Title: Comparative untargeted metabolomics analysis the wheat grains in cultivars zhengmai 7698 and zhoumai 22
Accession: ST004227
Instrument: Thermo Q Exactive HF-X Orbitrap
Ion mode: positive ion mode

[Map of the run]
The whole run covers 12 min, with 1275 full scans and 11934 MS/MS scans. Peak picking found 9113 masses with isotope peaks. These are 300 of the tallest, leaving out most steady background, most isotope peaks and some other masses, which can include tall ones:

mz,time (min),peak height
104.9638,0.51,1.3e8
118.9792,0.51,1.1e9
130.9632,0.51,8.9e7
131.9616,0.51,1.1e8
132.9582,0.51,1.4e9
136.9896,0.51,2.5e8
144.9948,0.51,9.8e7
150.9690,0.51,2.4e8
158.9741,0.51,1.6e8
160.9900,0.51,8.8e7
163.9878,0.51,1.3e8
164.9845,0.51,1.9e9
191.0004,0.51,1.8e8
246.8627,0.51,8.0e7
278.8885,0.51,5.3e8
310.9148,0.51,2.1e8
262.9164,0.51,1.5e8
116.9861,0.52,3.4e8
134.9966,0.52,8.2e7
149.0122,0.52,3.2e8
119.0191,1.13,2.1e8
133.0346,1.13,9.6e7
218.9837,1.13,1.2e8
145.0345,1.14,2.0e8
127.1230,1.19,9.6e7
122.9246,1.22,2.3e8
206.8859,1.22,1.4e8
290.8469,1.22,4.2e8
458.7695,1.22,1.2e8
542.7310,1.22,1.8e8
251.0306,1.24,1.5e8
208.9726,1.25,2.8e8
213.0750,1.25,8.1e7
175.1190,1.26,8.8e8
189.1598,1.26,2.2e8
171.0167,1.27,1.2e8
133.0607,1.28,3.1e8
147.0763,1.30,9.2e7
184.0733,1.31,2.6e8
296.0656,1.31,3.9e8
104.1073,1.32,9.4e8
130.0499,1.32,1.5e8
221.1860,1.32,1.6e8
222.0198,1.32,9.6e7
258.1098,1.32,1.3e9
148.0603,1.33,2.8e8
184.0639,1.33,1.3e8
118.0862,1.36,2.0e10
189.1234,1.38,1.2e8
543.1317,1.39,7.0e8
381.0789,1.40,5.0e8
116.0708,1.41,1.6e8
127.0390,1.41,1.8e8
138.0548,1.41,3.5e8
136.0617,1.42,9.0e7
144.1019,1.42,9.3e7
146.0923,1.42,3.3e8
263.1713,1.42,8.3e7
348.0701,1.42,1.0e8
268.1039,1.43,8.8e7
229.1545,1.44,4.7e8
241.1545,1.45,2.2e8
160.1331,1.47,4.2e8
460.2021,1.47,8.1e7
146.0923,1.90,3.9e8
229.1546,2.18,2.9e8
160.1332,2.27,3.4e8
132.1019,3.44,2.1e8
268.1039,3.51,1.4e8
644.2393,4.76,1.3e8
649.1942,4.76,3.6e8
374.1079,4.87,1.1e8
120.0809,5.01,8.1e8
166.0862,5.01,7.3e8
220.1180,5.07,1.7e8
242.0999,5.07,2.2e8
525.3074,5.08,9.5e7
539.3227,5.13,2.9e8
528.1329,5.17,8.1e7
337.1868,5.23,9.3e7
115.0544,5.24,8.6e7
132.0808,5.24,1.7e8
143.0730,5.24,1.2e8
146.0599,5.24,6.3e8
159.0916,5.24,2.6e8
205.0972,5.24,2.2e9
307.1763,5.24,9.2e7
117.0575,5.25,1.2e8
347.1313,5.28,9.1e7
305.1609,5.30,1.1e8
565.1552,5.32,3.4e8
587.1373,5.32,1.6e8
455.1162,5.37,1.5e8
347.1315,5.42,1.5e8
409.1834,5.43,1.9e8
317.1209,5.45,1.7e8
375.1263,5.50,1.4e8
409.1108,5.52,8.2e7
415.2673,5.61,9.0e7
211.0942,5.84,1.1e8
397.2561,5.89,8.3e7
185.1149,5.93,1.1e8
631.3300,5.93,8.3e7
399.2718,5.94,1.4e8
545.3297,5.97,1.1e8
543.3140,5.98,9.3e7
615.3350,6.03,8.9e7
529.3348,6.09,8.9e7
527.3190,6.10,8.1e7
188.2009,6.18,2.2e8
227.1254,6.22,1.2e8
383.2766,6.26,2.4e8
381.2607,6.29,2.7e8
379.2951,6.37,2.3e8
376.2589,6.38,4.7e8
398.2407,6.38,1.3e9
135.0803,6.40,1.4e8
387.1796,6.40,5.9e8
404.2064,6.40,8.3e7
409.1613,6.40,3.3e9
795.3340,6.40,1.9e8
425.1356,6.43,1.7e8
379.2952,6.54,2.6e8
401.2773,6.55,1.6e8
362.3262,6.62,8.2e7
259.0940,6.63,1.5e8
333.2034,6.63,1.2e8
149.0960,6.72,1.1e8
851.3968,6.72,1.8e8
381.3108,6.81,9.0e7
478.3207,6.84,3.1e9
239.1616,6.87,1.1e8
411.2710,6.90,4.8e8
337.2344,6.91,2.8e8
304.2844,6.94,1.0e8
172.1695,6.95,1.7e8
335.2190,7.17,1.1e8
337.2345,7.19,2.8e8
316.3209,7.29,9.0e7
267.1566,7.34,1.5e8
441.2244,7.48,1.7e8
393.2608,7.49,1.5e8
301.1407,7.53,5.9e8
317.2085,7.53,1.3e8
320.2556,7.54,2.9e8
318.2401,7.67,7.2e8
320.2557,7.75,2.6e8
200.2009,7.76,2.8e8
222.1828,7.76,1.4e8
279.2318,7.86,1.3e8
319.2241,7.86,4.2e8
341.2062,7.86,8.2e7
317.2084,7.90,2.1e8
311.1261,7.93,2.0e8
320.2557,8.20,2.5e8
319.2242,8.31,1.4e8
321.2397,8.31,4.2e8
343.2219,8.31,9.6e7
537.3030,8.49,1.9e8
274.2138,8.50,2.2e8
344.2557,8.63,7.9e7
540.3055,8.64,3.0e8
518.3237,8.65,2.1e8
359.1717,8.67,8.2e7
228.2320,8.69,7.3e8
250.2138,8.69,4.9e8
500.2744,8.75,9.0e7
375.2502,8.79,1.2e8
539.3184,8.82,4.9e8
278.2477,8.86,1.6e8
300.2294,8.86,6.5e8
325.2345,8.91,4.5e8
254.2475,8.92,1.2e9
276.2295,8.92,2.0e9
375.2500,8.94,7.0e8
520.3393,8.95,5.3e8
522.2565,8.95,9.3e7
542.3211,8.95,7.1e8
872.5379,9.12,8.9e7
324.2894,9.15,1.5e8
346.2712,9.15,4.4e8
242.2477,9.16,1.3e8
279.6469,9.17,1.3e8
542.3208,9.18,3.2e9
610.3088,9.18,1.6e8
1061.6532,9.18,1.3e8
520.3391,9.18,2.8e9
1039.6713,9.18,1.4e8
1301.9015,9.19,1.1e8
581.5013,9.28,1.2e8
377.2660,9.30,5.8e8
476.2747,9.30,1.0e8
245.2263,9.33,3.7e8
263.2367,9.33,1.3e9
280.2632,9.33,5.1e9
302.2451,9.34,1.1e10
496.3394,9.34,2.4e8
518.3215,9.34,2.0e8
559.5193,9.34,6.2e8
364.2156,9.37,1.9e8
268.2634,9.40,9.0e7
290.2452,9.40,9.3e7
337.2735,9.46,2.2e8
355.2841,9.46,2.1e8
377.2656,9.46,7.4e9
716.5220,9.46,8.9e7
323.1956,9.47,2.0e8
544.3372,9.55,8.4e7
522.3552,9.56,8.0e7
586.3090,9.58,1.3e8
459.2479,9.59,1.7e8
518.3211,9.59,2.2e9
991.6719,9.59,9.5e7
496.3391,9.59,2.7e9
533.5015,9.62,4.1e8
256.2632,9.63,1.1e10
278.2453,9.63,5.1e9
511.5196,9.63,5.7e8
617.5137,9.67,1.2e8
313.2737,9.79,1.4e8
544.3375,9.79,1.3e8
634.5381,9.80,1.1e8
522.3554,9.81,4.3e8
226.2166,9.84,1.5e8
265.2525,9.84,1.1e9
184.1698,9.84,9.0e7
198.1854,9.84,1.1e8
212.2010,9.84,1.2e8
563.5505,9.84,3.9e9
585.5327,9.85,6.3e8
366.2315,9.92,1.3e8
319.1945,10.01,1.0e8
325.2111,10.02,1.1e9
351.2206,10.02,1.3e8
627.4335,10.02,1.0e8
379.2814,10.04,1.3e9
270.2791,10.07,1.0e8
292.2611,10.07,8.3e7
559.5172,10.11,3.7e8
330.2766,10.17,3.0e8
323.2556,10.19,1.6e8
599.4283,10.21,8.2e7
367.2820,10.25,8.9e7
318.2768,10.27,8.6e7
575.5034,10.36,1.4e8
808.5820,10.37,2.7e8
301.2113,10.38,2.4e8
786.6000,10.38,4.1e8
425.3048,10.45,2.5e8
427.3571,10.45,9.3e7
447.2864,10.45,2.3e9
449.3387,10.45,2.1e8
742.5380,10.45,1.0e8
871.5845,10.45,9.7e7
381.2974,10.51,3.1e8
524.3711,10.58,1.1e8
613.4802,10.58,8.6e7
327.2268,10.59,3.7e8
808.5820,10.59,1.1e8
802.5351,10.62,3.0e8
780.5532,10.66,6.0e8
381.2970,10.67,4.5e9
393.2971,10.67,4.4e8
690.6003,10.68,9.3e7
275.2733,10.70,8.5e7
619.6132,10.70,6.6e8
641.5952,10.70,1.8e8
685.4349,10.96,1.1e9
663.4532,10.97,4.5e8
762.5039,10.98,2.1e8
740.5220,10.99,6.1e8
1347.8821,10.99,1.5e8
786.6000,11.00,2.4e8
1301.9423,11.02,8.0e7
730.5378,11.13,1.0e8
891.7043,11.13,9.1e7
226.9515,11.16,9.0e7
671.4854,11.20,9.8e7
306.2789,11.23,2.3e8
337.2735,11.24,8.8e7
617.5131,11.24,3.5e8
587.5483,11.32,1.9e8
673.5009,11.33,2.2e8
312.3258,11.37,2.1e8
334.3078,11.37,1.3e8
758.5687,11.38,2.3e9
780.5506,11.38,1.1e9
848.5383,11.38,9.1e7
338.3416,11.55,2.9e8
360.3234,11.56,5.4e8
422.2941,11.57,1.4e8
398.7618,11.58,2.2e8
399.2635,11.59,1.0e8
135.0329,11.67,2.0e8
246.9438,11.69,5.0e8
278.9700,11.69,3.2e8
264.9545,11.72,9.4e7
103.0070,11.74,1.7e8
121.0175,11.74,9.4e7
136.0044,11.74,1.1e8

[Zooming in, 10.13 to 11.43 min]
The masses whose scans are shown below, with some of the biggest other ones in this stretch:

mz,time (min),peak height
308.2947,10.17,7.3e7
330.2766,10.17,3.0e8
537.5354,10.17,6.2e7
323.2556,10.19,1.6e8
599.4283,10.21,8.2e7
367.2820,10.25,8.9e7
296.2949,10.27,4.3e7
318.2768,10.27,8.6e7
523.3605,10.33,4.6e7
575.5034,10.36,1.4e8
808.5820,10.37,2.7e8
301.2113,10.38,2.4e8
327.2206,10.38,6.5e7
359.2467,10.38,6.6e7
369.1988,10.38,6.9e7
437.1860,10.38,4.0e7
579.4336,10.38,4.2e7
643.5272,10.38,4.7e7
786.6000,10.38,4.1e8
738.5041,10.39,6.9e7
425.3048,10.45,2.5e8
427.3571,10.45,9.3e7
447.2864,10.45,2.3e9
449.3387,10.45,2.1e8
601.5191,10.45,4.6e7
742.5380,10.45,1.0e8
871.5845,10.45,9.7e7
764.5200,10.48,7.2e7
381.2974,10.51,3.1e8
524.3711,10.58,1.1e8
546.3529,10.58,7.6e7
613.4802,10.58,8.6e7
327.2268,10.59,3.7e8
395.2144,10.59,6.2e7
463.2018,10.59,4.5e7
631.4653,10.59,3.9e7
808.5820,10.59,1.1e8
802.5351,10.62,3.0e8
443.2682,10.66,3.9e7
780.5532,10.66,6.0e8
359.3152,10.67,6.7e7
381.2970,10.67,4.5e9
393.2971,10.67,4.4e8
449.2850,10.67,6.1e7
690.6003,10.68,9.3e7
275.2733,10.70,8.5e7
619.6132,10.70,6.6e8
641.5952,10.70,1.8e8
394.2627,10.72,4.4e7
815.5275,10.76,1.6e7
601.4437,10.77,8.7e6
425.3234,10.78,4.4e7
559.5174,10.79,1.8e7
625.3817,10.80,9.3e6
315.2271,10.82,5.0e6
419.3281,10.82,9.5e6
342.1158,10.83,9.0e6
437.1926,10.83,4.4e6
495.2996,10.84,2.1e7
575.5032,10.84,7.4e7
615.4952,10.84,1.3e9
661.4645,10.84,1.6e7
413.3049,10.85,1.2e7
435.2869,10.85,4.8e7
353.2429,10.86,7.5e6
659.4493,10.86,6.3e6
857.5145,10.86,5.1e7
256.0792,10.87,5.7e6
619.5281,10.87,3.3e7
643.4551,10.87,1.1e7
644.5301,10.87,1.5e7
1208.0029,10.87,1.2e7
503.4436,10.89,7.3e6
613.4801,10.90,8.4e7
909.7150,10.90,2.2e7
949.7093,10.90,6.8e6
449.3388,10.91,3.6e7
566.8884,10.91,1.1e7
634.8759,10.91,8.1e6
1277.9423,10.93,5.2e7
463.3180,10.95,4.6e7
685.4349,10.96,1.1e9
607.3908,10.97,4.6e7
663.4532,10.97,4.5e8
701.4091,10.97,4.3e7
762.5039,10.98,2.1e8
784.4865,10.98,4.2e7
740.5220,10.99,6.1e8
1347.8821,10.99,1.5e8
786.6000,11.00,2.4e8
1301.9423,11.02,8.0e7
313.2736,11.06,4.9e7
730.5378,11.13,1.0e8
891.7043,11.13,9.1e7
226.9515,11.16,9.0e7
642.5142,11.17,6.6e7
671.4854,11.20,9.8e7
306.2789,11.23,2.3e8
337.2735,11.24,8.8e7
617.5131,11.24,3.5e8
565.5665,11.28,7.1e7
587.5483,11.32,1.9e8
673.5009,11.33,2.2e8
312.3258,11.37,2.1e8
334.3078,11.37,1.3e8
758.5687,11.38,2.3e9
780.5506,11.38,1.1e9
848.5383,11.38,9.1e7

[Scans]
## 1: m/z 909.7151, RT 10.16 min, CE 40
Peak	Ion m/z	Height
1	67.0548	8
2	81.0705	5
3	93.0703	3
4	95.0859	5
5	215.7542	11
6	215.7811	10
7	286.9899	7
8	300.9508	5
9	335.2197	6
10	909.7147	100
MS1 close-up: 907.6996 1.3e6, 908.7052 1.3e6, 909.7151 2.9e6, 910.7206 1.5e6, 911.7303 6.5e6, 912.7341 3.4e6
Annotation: Ion formula probably C55H98NaO8+. This spectrum alone may not be enough to confirm it.

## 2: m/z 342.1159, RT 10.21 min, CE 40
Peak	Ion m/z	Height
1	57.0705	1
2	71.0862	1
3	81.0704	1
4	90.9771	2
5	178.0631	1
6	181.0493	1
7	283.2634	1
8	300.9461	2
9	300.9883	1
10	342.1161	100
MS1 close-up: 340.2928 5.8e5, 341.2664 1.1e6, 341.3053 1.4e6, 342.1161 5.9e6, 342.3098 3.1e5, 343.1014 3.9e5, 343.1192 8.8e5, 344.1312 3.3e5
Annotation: Low-mass fragments fit 81.0704 C6H9+, 71.0862 C5H11+, 57.0705 C4H9+.

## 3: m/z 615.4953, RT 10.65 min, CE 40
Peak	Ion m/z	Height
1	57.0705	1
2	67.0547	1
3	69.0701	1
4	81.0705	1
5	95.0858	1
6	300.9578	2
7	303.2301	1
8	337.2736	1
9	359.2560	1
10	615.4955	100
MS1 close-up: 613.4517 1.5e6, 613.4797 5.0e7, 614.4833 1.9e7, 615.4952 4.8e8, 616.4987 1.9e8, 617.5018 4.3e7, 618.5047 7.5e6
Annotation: Ion formula probably C37H68NaO5+. This scan alone may not settle the call.
Fragment ions: m/z 57.0705 C4H9+; m/z 67.0547 C5H7+; m/z 69.0701 C5H9+; m/z 81.0705 C6H9+; m/z 95.0858 C7H11+; m/z 303.2301 C18H32NaO2+; m/z 359.2560 C21H36NaO3+; m/z 615.4955 C37H68NaO5+ (precursor)

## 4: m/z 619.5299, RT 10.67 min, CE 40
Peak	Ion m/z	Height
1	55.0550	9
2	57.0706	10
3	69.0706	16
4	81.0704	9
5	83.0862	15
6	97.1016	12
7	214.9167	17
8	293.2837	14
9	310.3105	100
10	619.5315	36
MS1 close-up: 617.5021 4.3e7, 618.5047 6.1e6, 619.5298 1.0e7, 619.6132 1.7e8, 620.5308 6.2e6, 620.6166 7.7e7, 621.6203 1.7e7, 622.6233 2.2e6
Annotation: Low-mass fragments fit 97.1016 C7H13+, 83.0862 C6H11+, 81.0704 C6H9+, 69.0706 C5H9+, 57.0706 C4H9+, 55.0550 C4H7+. The spectrum may be mixed.

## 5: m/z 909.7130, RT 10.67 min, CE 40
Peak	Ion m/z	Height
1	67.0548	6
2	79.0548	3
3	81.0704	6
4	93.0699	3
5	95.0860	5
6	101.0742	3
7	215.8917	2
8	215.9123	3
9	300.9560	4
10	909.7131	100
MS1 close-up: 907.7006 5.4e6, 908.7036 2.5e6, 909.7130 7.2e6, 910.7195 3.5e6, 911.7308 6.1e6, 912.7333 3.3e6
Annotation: Ion formula probably C55H98NaO8+.
Fragment ions: m/z 67.0548 C5H7+; m/z 79.0548 C6H7+; m/z 81.0704 C6H9+; m/z 93.0699 C7H9+; m/z 95.0860 C7H11+; m/z 909.7131 C55H98NaO8+ (precursor)

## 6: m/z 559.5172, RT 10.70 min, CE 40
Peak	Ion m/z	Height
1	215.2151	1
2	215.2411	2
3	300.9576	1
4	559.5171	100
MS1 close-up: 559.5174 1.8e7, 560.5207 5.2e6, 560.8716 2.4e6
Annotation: Ion formula C34H68N2NaO2+; adduct and structure open. Another ion of the same compound would help confirm this.

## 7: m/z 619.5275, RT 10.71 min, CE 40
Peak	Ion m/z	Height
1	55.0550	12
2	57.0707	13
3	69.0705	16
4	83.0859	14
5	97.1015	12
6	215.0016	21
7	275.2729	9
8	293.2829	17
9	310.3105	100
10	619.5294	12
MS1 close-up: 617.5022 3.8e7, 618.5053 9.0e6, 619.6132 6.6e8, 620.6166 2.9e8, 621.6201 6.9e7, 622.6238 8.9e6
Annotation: Low-mass fragments fit 97.1015 C7H13+, 83.0859 C6H11+, 69.0705 C5H9+, 55.0550 C4H7+. The spectrum may be mixed.

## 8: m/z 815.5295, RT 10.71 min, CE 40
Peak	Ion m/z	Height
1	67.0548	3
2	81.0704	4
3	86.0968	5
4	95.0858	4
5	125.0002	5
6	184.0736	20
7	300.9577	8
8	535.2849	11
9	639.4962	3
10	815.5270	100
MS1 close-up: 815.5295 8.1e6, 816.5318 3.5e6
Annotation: Low-mass fragments fit 95.0858 C7H11+, 86.0968 C5H12N+, 81.0704 C6H9+, 67.0548 C5H7+.

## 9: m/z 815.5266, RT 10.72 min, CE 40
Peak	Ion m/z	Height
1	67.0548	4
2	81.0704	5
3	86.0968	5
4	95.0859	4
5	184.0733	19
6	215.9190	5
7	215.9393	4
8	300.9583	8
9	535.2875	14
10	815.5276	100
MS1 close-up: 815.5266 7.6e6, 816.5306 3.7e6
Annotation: Low-mass fragments fit 95.0859 C7H11+, 86.0968 C5H12N+, 81.0704 C6H9+, 67.0548 C5H7+.

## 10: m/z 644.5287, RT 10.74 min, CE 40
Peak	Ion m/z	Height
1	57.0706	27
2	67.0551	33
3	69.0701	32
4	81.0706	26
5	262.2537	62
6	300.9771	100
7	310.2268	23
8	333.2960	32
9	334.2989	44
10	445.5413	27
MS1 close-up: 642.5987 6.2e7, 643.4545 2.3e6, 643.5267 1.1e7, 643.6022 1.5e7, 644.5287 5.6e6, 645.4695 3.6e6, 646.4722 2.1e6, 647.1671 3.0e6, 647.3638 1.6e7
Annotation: Low-mass fragments fit 81.0706 C6H9+, 69.0701 C5H9+, 57.0706 C4H9+.

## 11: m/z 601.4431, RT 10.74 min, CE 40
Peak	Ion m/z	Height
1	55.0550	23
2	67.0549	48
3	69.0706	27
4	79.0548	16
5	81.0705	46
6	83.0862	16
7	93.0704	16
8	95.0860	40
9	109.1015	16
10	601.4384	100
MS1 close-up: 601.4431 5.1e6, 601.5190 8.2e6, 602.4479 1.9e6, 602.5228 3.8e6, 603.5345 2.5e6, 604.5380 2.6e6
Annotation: Low-mass fragments fit 109.1015 C8H13+, 95.0860 C7H11+, 93.0704 C7H9+, 83.0862 C6H11+, 81.0705 C6H9+, 79.0548 C6H7+, 69.0706 C5H9+, 67.0549 C5H7+, 55.0550 C4H7+. Tentative formulas, best first: C32H61N2O8+ 0.18. The spectrum may be mixed.

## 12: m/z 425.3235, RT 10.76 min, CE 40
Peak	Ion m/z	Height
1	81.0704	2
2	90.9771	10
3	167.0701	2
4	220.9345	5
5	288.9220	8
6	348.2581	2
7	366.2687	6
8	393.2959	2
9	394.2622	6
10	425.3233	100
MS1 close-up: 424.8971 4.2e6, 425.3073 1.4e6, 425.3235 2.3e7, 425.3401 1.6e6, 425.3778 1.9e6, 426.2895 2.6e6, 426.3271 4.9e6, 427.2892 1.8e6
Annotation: Low-mass fragments fit 81.0704 C6H9+.

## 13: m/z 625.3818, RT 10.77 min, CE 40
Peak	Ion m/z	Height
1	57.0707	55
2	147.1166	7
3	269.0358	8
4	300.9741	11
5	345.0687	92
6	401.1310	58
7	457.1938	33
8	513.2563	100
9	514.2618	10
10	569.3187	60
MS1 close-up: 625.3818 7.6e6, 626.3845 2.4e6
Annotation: Low-mass fragments fit 147.1166 C11H15+, 57.0707 C4H9+.

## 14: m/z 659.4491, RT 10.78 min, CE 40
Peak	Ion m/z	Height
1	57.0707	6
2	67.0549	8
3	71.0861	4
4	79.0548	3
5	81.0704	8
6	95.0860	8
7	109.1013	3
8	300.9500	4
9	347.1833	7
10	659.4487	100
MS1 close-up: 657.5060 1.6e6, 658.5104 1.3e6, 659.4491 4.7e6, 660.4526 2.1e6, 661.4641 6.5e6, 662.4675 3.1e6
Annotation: Ion formula probably C37H64NaO8+.
Fragment ions: m/z 57.0707 C4H9+; m/z 67.0549 C5H7+; m/z 71.0861 C5H11+; m/z 79.0548 C6H7+; m/z 81.0704 C6H9+; m/z 95.0860 C7H11+; m/z 109.1013 C8H13+; m/z 347.1833 C18H28NaO5+; m/z 659.4487 C37H64NaO8+ (precursor)

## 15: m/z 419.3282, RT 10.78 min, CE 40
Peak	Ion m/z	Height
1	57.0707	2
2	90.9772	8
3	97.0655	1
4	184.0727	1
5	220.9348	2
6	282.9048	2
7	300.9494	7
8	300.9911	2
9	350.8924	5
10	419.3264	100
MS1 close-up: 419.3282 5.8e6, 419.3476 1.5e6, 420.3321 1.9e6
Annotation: Low-mass fragments fit 97.0655 C6H9O+, 57.0707 C4H9+.

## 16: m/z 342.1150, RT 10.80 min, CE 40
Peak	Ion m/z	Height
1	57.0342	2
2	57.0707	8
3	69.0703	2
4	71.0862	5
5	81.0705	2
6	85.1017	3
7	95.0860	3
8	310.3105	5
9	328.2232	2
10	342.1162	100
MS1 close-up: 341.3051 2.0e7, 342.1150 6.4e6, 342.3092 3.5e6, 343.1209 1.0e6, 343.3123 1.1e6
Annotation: Low-mass fragments fit 95.0860 C7H11+, 85.1017 C6H13+, 81.0705 C6H9+, 71.0862 C5H11+, 69.0703 C5H9+, 57.0342 C3H5O+.

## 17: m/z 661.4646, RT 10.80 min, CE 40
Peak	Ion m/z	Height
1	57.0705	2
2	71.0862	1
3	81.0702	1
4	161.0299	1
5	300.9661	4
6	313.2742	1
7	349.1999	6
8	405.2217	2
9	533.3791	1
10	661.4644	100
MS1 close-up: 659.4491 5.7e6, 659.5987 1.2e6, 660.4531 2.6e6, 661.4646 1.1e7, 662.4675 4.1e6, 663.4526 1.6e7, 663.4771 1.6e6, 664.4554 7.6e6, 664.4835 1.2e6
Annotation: Ion C37H66NaO8+, likely [M+Na]+ of C37H66O8; structure open.
Fragment ions: m/z 57.0705 C4H9+; m/z 71.0862 C5H11+; m/z 81.0702 C6H9+; m/z 313.2742 C19H37O3+; m/z 349.1999 C18H30NaO5+; m/z 661.4644 C37H66NaO8+ (precursor)
Candidates for C37H66O8 [M+Na]+, with the chance of each: CCCCCCCCCCCCCCCC(=O)OCC(O)COC(=O)CC=CCC1C(O)CC(O)C1C=CC(O)CCCCC: 0.07; CCCCCC(O)C=CC1C(O)CC(O)C1CC=CCC(=O)OCC(O)COC(=O)CCCCCCCCCCCCC(C)C: 0.06; something else: 0.87

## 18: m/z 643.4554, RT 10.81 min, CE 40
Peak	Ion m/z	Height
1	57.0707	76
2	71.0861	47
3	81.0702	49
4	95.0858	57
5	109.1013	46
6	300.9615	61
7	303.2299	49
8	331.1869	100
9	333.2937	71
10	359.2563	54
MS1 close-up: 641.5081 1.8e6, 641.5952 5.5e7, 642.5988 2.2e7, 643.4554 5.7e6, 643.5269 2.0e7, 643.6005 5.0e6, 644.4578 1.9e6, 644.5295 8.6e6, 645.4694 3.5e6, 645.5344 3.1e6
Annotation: Ion formula probably C37H64NaO7+. Another ion of the same compound would help confirm this. The spectrum may be mixed.
Fragment ions: m/z 57.0707 C4H9+; m/z 71.0861 C5H11+; m/z 81.0702 C6H9+; m/z 95.0858 C7H11+; m/z 109.1013 C8H13+; m/z 303.2299 C18H32NaO2+; m/z 359.2563 C21H36NaO3+

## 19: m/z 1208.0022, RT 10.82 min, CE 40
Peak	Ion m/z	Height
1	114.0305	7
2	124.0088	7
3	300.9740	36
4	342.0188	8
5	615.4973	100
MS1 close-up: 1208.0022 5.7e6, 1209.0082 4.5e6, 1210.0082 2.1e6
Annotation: Comes out with scan 3, and the two masses fit one molecule, C37H68O5, as [M+Na]+ there and [2M+Na]+ here. The ion is then C74H136NaO10+.

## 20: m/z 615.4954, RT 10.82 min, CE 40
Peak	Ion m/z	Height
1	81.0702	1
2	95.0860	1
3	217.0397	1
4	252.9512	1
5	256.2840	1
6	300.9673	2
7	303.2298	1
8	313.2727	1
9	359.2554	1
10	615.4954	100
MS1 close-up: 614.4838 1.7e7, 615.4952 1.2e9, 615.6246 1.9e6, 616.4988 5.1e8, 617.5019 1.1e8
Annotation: Ion formula probably C37H68NaO5+. This scan alone may not settle the call.

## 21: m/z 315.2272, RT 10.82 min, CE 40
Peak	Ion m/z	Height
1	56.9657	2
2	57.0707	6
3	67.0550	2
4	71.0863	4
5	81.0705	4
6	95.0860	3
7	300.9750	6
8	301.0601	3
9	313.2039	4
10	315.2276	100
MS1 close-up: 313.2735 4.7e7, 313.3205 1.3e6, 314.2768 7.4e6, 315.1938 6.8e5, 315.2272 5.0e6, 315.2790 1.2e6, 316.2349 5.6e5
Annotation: Low-mass fragments fit 95.0860 C7H11+, 81.0705 C6H9+, 71.0863 C5H11+, 67.0550 C5H7+.

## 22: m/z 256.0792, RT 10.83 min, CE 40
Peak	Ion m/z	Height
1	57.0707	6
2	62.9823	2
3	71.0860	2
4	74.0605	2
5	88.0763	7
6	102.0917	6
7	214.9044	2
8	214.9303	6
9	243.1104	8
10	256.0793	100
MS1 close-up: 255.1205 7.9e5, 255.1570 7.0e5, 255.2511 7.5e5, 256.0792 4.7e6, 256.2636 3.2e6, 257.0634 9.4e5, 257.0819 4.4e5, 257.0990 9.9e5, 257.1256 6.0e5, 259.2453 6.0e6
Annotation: Low-mass fragments fit 102.0917 C5H12NO+, 88.0763 C4H10NO+, 74.0605 C3H8NO+, 71.0860 C5H11+, 57.0707 C4H9+.

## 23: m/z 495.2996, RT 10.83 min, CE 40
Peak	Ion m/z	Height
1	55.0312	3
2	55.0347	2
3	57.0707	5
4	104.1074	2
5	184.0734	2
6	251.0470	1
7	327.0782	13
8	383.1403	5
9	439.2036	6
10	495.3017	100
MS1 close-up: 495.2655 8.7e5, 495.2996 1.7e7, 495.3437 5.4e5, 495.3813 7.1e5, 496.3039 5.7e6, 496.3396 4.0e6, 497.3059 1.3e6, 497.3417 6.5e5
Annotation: Ion formula C29H45NaO3P+; adduct and structure open. Another ion of the same compound would help confirm this.

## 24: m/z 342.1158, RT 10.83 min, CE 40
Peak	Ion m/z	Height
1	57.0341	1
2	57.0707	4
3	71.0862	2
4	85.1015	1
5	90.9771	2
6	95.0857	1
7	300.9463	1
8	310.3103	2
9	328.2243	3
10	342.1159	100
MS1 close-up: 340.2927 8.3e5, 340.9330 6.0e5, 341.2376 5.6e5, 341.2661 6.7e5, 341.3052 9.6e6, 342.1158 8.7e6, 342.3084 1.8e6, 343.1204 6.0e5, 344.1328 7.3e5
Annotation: Low-mass fragments fit 95.0857 C7H11+, 85.1015 C6H13+, 71.0862 C5H11+, 57.0707 C4H9+, 57.0341 C3H5O+.

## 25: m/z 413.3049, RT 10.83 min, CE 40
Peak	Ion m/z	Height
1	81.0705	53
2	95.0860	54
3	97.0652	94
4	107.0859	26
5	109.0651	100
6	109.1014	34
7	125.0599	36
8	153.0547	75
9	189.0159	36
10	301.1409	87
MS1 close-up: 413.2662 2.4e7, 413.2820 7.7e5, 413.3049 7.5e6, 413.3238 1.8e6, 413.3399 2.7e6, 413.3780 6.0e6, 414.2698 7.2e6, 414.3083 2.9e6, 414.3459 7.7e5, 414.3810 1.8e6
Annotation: Ion C27H41O3+, likely [M+H]+ of C27H40O3; structure open. The spectrum may be mixed.
Fragment ions: m/z 81.0705 C6H9+; m/z 95.0860 C7H11+; m/z 97.0652 C6H9O+; m/z 107.0859 C8H11+; m/z 109.0651 C7H9O+; m/z 109.1014 C8H13+; m/z 125.0599 C7H9O2+; m/z 153.0547 C8H9O3+
Candidates for C27H40O3 [M+H]+, with the chance of each: Testosterone cypionate, CC12CCC(=O)C=C1CCC1C2CCC2(C)C(OC(=O)CCC3CCCC3)CCC12: 0.08; CC(=CCCC(C)C1CCC2C3CCC4=CC(=O)CCC4(C)C3CCC12C)C(=O)O: 0.04; something else: 0.88

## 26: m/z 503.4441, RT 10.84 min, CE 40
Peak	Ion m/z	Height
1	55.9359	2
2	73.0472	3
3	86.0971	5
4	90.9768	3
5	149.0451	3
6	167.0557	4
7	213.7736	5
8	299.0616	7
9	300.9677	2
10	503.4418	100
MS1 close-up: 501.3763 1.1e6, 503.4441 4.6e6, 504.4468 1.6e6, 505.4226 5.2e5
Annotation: Likely siloxane background ion. This scan alone may not settle the call.

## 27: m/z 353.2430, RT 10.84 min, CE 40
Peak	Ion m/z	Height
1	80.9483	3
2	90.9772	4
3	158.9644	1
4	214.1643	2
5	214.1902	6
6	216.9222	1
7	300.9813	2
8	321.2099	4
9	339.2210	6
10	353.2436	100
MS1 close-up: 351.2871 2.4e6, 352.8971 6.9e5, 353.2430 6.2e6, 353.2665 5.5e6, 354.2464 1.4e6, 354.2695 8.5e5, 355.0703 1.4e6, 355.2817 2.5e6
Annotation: Ion formula probably C19H33N2O4+. This spectrum alone may not be enough to confirm it.

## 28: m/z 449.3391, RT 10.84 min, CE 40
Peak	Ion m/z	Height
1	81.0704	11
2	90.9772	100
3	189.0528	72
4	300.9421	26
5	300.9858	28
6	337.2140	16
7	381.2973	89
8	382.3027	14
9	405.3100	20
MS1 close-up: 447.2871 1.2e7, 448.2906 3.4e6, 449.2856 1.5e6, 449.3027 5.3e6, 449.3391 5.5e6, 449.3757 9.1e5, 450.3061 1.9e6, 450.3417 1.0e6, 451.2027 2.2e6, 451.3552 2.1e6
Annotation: Ion formula C29H46NaO2+; adduct and structure open. Another ion of the same compound would help confirm this. The spectrum may be mixed.

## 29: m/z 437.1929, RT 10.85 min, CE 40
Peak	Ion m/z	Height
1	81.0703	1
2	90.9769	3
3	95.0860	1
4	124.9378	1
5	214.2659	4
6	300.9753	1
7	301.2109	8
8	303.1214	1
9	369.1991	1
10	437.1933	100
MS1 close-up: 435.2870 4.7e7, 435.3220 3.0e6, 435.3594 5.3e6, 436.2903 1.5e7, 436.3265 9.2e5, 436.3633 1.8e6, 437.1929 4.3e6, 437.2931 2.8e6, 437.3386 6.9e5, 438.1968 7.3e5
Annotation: Low-mass fragments fit 95.0860 C7H11+, 81.0703 C6H9+.

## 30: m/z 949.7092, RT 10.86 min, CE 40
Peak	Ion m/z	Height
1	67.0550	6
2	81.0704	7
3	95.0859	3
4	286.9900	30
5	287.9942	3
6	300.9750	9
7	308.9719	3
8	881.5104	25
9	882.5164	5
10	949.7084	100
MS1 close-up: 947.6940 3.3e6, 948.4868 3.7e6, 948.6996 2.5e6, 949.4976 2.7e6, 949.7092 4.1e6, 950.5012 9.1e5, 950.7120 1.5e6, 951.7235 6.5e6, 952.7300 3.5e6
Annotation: Low-mass fragments fit 95.0859 C7H11+, 81.0704 C6H9+, 67.0550 C5H7+.

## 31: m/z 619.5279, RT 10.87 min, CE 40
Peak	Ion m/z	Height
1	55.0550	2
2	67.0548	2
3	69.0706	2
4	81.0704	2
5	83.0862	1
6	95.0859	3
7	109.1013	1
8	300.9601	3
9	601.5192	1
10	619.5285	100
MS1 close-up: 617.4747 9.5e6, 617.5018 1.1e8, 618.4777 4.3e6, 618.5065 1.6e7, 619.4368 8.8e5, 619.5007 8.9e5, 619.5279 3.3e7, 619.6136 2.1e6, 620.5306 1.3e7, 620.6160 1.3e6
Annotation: Ion formula probably C39H71O5+. This scan alone may not settle the call.
Fragment ions: m/z 55.0550 C4H7+; m/z 67.0548 C5H7+; m/z 69.0706 C5H9+; m/z 81.0704 C6H9+; m/z 83.0862 C6H11+; m/z 95.0859 C7H11+; m/z 109.1013 C8H13+; m/z 601.5192 C39H69O4+ loss of H2O; m/z 619.5285 C39H71O5+ (precursor)

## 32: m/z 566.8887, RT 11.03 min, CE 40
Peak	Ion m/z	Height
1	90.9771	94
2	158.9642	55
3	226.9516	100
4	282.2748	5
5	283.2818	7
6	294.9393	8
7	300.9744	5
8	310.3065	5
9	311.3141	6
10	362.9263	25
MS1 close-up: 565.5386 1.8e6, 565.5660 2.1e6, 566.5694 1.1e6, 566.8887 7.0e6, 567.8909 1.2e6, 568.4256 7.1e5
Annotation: Likely salt cluster ion.

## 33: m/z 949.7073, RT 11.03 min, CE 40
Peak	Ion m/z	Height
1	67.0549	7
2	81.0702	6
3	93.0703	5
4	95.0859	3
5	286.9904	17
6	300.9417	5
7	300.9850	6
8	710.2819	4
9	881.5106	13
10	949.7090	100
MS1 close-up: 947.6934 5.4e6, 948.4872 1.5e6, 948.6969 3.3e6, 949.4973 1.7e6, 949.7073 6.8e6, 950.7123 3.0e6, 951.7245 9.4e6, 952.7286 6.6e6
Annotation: Ion formula probably C57H98NaO9+.

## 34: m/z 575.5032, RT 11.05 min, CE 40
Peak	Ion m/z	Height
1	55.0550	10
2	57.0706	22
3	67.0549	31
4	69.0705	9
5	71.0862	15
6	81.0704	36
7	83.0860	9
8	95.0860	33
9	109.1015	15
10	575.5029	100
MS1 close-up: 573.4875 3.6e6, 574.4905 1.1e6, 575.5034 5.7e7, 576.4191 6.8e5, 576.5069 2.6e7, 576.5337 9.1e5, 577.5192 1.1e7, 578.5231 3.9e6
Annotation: This mass peaks at the same time as that of scan 3, and the two masses fit one molecule, C37H68O5, as [M+Na]+ there and [M+H-H2O]+ here. So this ion is probably C37H67O4+.
Fragment ions: m/z 55.0550 C4H7+; m/z 57.0706 C4H9+; m/z 67.0549 C5H7+; m/z 69.0705 C5H9+; m/z 71.0862 C5H11+; m/z 81.0704 C6H9+; m/z 83.0860 C6H11+; m/z 95.0860 C7H11+; m/z 109.1015 C8H13+; m/z 575.5029 C37H67O4+ (precursor)

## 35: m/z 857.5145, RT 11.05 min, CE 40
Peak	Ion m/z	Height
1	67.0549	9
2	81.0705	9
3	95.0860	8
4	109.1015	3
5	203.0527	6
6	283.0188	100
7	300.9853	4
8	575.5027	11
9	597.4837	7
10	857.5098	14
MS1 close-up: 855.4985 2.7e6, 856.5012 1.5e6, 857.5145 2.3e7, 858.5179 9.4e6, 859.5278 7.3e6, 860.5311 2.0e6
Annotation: Ion C43H79NaO13P+, likely [M+Na]+ of C43H79O13P; structure open.
Fragment ions: m/z 67.0549 C5H7+; m/z 81.0705 C6H9+; m/z 95.0860 C7H11+; m/z 203.0527 C6H12NaO6+; m/z 283.0188 C6H13NaO9P+; m/z 857.5098 C43H79NaO13P+ (precursor)

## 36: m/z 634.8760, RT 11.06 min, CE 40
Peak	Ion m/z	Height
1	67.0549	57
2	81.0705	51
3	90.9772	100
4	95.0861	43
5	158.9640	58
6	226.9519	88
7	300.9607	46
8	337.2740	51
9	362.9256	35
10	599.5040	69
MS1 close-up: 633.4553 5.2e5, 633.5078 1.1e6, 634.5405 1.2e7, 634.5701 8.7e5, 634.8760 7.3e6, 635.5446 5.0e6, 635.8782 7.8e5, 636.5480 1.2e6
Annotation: Likely salt cluster ion. This scan alone may not settle the call. The spectrum may be mixed.

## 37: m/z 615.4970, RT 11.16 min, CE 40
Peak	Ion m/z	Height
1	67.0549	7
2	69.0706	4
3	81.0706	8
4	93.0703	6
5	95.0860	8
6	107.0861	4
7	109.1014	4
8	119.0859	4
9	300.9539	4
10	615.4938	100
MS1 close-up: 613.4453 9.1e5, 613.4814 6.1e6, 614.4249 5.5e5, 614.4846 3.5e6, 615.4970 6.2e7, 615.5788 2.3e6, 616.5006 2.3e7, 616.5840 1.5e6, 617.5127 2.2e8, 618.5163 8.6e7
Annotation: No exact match. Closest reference: DG 36:6 ([M+H]+ 613.4827), shifted by +2.0157 (+H2). That gives C39H66O5 ([M+H]+). Likely change: two more hydrogens (a reduced form). The scaffold is a hypothesis.
Fragment ions: m/z 67.0549 C5H7+; m/z 69.0706 C5H9+; m/z 81.0706 C6H9+; m/z 93.0703 C7H9+; m/z 95.0860 C7H11+; m/z 107.0861 C8H11+; m/z 109.1014 C8H13+; m/z 119.0859 C9H11+; m/z 615.4938 C39H67O5+ (precursor)

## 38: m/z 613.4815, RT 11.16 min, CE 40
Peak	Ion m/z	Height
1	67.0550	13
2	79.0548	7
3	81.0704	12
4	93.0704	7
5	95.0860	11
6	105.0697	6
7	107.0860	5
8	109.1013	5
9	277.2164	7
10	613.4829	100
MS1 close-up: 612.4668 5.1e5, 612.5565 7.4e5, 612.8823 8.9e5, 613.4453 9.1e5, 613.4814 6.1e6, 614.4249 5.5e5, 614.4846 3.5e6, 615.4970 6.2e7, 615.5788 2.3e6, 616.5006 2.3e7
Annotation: Ion C39H65O5+, likely [M+H]+ of C39H64O5; structure open.
Fragment ions: m/z 67.0550 C5H7+; m/z 79.0548 C6H7+; m/z 81.0704 C6H9+; m/z 93.0704 C7H9+; m/z 95.0860 C7H11+; m/z 105.0697 C8H9+; m/z 107.0860 C8H11+; m/z 109.1013 C8H13+; m/z 277.2164 C18H29O2+; m/z 613.4829 C39H65O5+ (precursor)

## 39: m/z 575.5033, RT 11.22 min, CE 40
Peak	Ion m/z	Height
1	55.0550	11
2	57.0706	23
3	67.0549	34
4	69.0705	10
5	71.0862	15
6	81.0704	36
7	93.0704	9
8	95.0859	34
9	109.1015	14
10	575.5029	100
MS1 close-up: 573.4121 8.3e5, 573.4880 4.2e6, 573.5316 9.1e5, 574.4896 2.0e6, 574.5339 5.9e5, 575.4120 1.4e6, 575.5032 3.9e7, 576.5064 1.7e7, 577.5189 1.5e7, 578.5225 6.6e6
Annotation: Appears at about the same time as scan 35, whose fragments include this mass, so it may be a piece broken off in the ion source. From this scan alone: Ion C37H67O4+, likely [M+H-H2O]+ of C37H68O5; structure open.
Fragment ions: m/z 55.0550 C4H7+; m/z 57.0706 C4H9+; m/z 67.0549 C5H7+; m/z 69.0705 C5H9+; m/z 71.0862 C5H11+; m/z 81.0704 C6H9+; m/z 93.0704 C7H9+; m/z 95.0859 C7H11+; m/z 109.1015 C8H13+; m/z 575.5029 C37H67O4+ (precursor)

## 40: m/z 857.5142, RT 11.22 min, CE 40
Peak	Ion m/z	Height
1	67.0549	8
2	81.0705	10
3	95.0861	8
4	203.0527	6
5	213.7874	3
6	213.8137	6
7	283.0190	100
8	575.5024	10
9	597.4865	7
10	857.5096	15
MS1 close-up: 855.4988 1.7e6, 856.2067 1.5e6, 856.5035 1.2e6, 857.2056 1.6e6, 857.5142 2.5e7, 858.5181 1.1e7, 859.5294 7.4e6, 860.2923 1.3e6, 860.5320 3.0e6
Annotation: Ion C43H79NaO13P+, likely [M+Na]+ of C43H79O13P; structure open. Likely class: Glycerophospholipids.
Fragment ions: m/z 67.0549 C5H7+; m/z 81.0705 C6H9+; m/z 95.0861 C7H11+; m/z 203.0527 C6H12NaO6+; m/z 283.0190 C6H13NaO9P+; m/z 575.5024 C35H68NaO4+; m/z 857.5096 C43H79NaO13P+ (precursor)

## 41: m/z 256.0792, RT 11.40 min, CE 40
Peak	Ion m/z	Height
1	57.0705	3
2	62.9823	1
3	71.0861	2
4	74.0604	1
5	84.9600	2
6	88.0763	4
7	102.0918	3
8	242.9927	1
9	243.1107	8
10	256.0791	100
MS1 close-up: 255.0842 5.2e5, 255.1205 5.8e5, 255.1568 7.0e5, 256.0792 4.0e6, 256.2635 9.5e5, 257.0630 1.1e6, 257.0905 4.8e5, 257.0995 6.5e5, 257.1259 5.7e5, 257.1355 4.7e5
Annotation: Low-mass fragments fit 102.0918 C5H12NO+, 88.0763 C4H10NO+, 74.0604 C3H8NO+, 71.0861 C5H11+, 57.0705 C4H9+.

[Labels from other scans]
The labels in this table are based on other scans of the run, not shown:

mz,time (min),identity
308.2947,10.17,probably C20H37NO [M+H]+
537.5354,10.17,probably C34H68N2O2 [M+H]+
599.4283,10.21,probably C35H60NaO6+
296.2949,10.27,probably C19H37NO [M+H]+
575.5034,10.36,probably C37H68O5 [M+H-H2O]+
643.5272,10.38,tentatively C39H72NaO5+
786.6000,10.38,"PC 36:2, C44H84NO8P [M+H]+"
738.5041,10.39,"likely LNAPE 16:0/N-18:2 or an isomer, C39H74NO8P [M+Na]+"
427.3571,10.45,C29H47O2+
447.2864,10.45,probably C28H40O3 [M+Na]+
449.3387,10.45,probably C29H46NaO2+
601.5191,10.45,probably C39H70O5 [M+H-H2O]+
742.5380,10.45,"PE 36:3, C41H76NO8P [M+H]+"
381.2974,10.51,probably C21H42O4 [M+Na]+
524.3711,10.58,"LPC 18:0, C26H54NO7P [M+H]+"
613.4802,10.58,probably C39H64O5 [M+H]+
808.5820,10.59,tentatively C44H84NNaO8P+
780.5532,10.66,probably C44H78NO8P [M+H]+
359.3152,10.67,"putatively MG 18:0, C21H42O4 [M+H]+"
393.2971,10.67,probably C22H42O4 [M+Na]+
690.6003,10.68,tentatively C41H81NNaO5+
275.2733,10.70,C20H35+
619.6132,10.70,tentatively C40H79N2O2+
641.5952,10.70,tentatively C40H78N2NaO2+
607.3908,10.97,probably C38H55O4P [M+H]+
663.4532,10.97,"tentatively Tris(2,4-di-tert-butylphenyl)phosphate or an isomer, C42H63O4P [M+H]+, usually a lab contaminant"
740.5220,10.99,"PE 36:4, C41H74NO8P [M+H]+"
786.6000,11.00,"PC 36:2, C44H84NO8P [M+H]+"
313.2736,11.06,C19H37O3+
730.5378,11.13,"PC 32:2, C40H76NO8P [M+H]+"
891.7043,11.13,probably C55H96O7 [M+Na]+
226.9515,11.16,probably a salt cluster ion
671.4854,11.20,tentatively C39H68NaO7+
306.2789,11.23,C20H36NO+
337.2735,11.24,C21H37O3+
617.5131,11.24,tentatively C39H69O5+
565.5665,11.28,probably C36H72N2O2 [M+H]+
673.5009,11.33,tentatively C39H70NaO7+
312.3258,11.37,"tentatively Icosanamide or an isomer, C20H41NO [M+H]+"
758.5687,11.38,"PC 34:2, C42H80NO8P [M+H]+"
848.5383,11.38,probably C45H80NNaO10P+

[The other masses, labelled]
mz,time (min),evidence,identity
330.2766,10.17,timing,probably [M+Na]+ of the molecule that gives 308.2947 (C20H37NO)
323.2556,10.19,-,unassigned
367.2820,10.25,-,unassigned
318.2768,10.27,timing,probably [M+Na]+ of the molecule that gives 296.2949 (C19H37NO)
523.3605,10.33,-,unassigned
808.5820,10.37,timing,probably [M+Na]+ of the molecule that gives 786.6000 (PC 36:2)
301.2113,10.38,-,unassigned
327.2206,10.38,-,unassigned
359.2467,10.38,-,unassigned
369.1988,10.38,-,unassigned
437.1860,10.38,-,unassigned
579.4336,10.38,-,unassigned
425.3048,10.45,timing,probably [M+H]+ of the molecule that gives 447.2864 (C28H40O3)
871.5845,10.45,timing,probably [2M+Na]+ of the molecule that gives 447.2864 (C28H40O3)
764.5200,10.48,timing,probably [M+Na]+ of the molecule that gives 742.5380 (PE 36:3)
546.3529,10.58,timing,probably [M+Na]+ of the molecule that gives 524.3711 (LPC 18:0)
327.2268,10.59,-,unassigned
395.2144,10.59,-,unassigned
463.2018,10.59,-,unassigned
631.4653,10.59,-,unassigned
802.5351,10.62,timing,probably [M+Na]+ of the molecule that gives 780.5532 (C44H78NO8P)
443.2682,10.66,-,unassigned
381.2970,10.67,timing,probably [M+Na]+ of the molecule that gives 359.3152 (putatively MG 18:0)
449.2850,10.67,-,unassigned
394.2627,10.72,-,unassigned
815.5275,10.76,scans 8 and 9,unassigned
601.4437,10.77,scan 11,unassigned
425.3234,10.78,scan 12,unassigned
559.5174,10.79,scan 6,probably C34H68N2NaO2+
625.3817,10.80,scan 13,unassigned
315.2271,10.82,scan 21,unassigned
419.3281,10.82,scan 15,unassigned
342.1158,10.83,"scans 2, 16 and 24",unassigned
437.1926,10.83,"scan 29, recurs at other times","unassigned (perhaps background, or a peak's tail)"
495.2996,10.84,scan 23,probably C29H45NaO3P+
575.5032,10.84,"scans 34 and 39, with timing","C37H67O4+, probably an in-source fragment of the molecule that gives 857.5145 (C43H79O13P)"
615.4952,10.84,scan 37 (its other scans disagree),probably C39H66O5 [M+H]+
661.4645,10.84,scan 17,probably C37H66O8 [M+Na]+
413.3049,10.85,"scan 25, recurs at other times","probably C27H40O3 [M+H]+ (the spectrum may be mixed) (perhaps background, or a peak's tail)"
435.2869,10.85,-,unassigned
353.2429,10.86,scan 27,tentatively C19H33N2O4+
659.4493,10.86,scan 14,tentatively C37H64NaO8+
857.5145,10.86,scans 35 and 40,probably C43H79O13P [M+Na]+
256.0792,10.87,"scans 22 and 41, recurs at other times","unassigned (perhaps background, or a peak's tail)"
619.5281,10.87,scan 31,tentatively C39H71O5+
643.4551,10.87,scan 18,tentatively C37H64NaO7+ (the spectrum may be mixed)
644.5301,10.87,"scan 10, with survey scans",probably an isotope peak of 643.5270
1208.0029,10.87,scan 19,tentatively C74H136NaO10+ (the spectrum may be mixed)
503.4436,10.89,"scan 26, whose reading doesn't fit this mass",unassigned
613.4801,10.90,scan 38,probably C39H64O5 [M+H]+
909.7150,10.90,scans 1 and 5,tentatively C55H98NaO8+
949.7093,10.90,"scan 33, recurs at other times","tentatively C57H98NaO9+ (perhaps background, or a peak's tail)"
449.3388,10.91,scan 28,probably C29H46NaO2+ (the spectrum may be mixed)
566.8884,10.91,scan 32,probably a salt cluster ion
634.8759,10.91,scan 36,probably a salt cluster ion
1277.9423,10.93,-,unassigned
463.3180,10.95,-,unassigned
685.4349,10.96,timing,"probably [M+Na]+ of the molecule that gives 663.4532 (tentatively Tris(2,4-di-tert-butylphenyl)phosphate or an isomer), usually a lab contaminant"
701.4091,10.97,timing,"probably [M+K]+ of the molecule that gives 663.4532 (tentatively Tris(2,4-di-tert-butylphenyl)phosphate or an isomer), usually a lab contaminant"
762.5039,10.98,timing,probably [M+Na]+ of the molecule that gives 740.5220 (PE 36:4)
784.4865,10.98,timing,probably [M+2Na-H]+ of the molecule that gives 740.5220 (PE 36:4)
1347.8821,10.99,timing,"probably [2M+Na]+ of the molecule that gives 663.4532 (tentatively Tris(2,4-di-tert-butylphenyl)phosphate or an isomer), usually a lab contaminant"
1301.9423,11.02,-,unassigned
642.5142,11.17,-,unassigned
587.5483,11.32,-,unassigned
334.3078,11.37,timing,probably [M+Na]+ of the molecule that gives 312.3258 (tentatively Icosanamide or an isomer)
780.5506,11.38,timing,probably [M+Na]+ of the molecule that gives 758.5687 (PC 34:2)

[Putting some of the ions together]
- At 10.17 min, 2 masses probably come from one molecule, C20H37NO: 308.2947 [M+H]+ and 330.2766 [M+Na]+.
- At 10.27 min, 2 masses probably come from one molecule, C19H37NO: 296.2949 [M+H]+ and 318.2768 [M+Na]+.
- At 10.38 min, 2 masses probably come from one molecule, PC 36:2 (C44H84NO8P): 786.6000 [M+H]+ and 808.5820 [M+Na]+.
- At 10.45 min, 2 masses probably come from one molecule, PE 36:3 (C41H76NO8P): 742.5380 [M+H]+ and 764.5200 [M+Na]+.
- At 10.45 min, 3 masses probably come from one molecule, C28H40O3: 447.2864 [M+Na]+, 425.3048 [M+H]+ and 871.5845 [2M+Na]+.
- At 10.58 min, 2 masses probably come from one molecule, LPC 18:0 (C26H54NO7P): 524.3711 [M+H]+ and 546.3529 [M+Na]+.
- At 10.66 min, 2 masses probably come from one molecule, C44H78NO8P: 780.5532 [M+H]+ and 802.5351 [M+Na]+.
- At 10.67 min, 2 masses probably come from one molecule, putatively MG 18:0 (C21H42O4): 359.3152 [M+H]+ and 381.2970 [M+Na]+.
- At 10.86 min, 2 masses probably come from one molecule, C43H79O13P: 857.5145 [M+Na]+ and 575.5032 fragment.
- At 10.97 min, 4 masses probably come from one molecule, tentatively Tris(2,4-di-tert-butylphenyl)phosphate or an isomer (C42H63O4P), usually a lab contaminant: 663.4532 [M+H]+, 685.4349 [M+Na]+, 701.4091 [M+K]+ and 1347.8821 [2M+Na]+.
- At 10.99 min, 3 masses probably come from one molecule, PE 36:4 (C41H74NO8P): 740.5220 [M+H]+, 762.5039 [M+Na]+ and 784.4865 [M+2Na-H]+.
- At 11.37 min, 2 masses probably come from one molecule, tentatively Icosanamide or an isomer (C20H41NO): 312.3258 [M+H]+ and 334.3078 [M+Na]+.
- At 11.38 min, 2 masses probably come from one molecule, PC 34:2 (C42H80NO8P): 758.5687 [M+H]+ and 780.5506 [M+Na]+.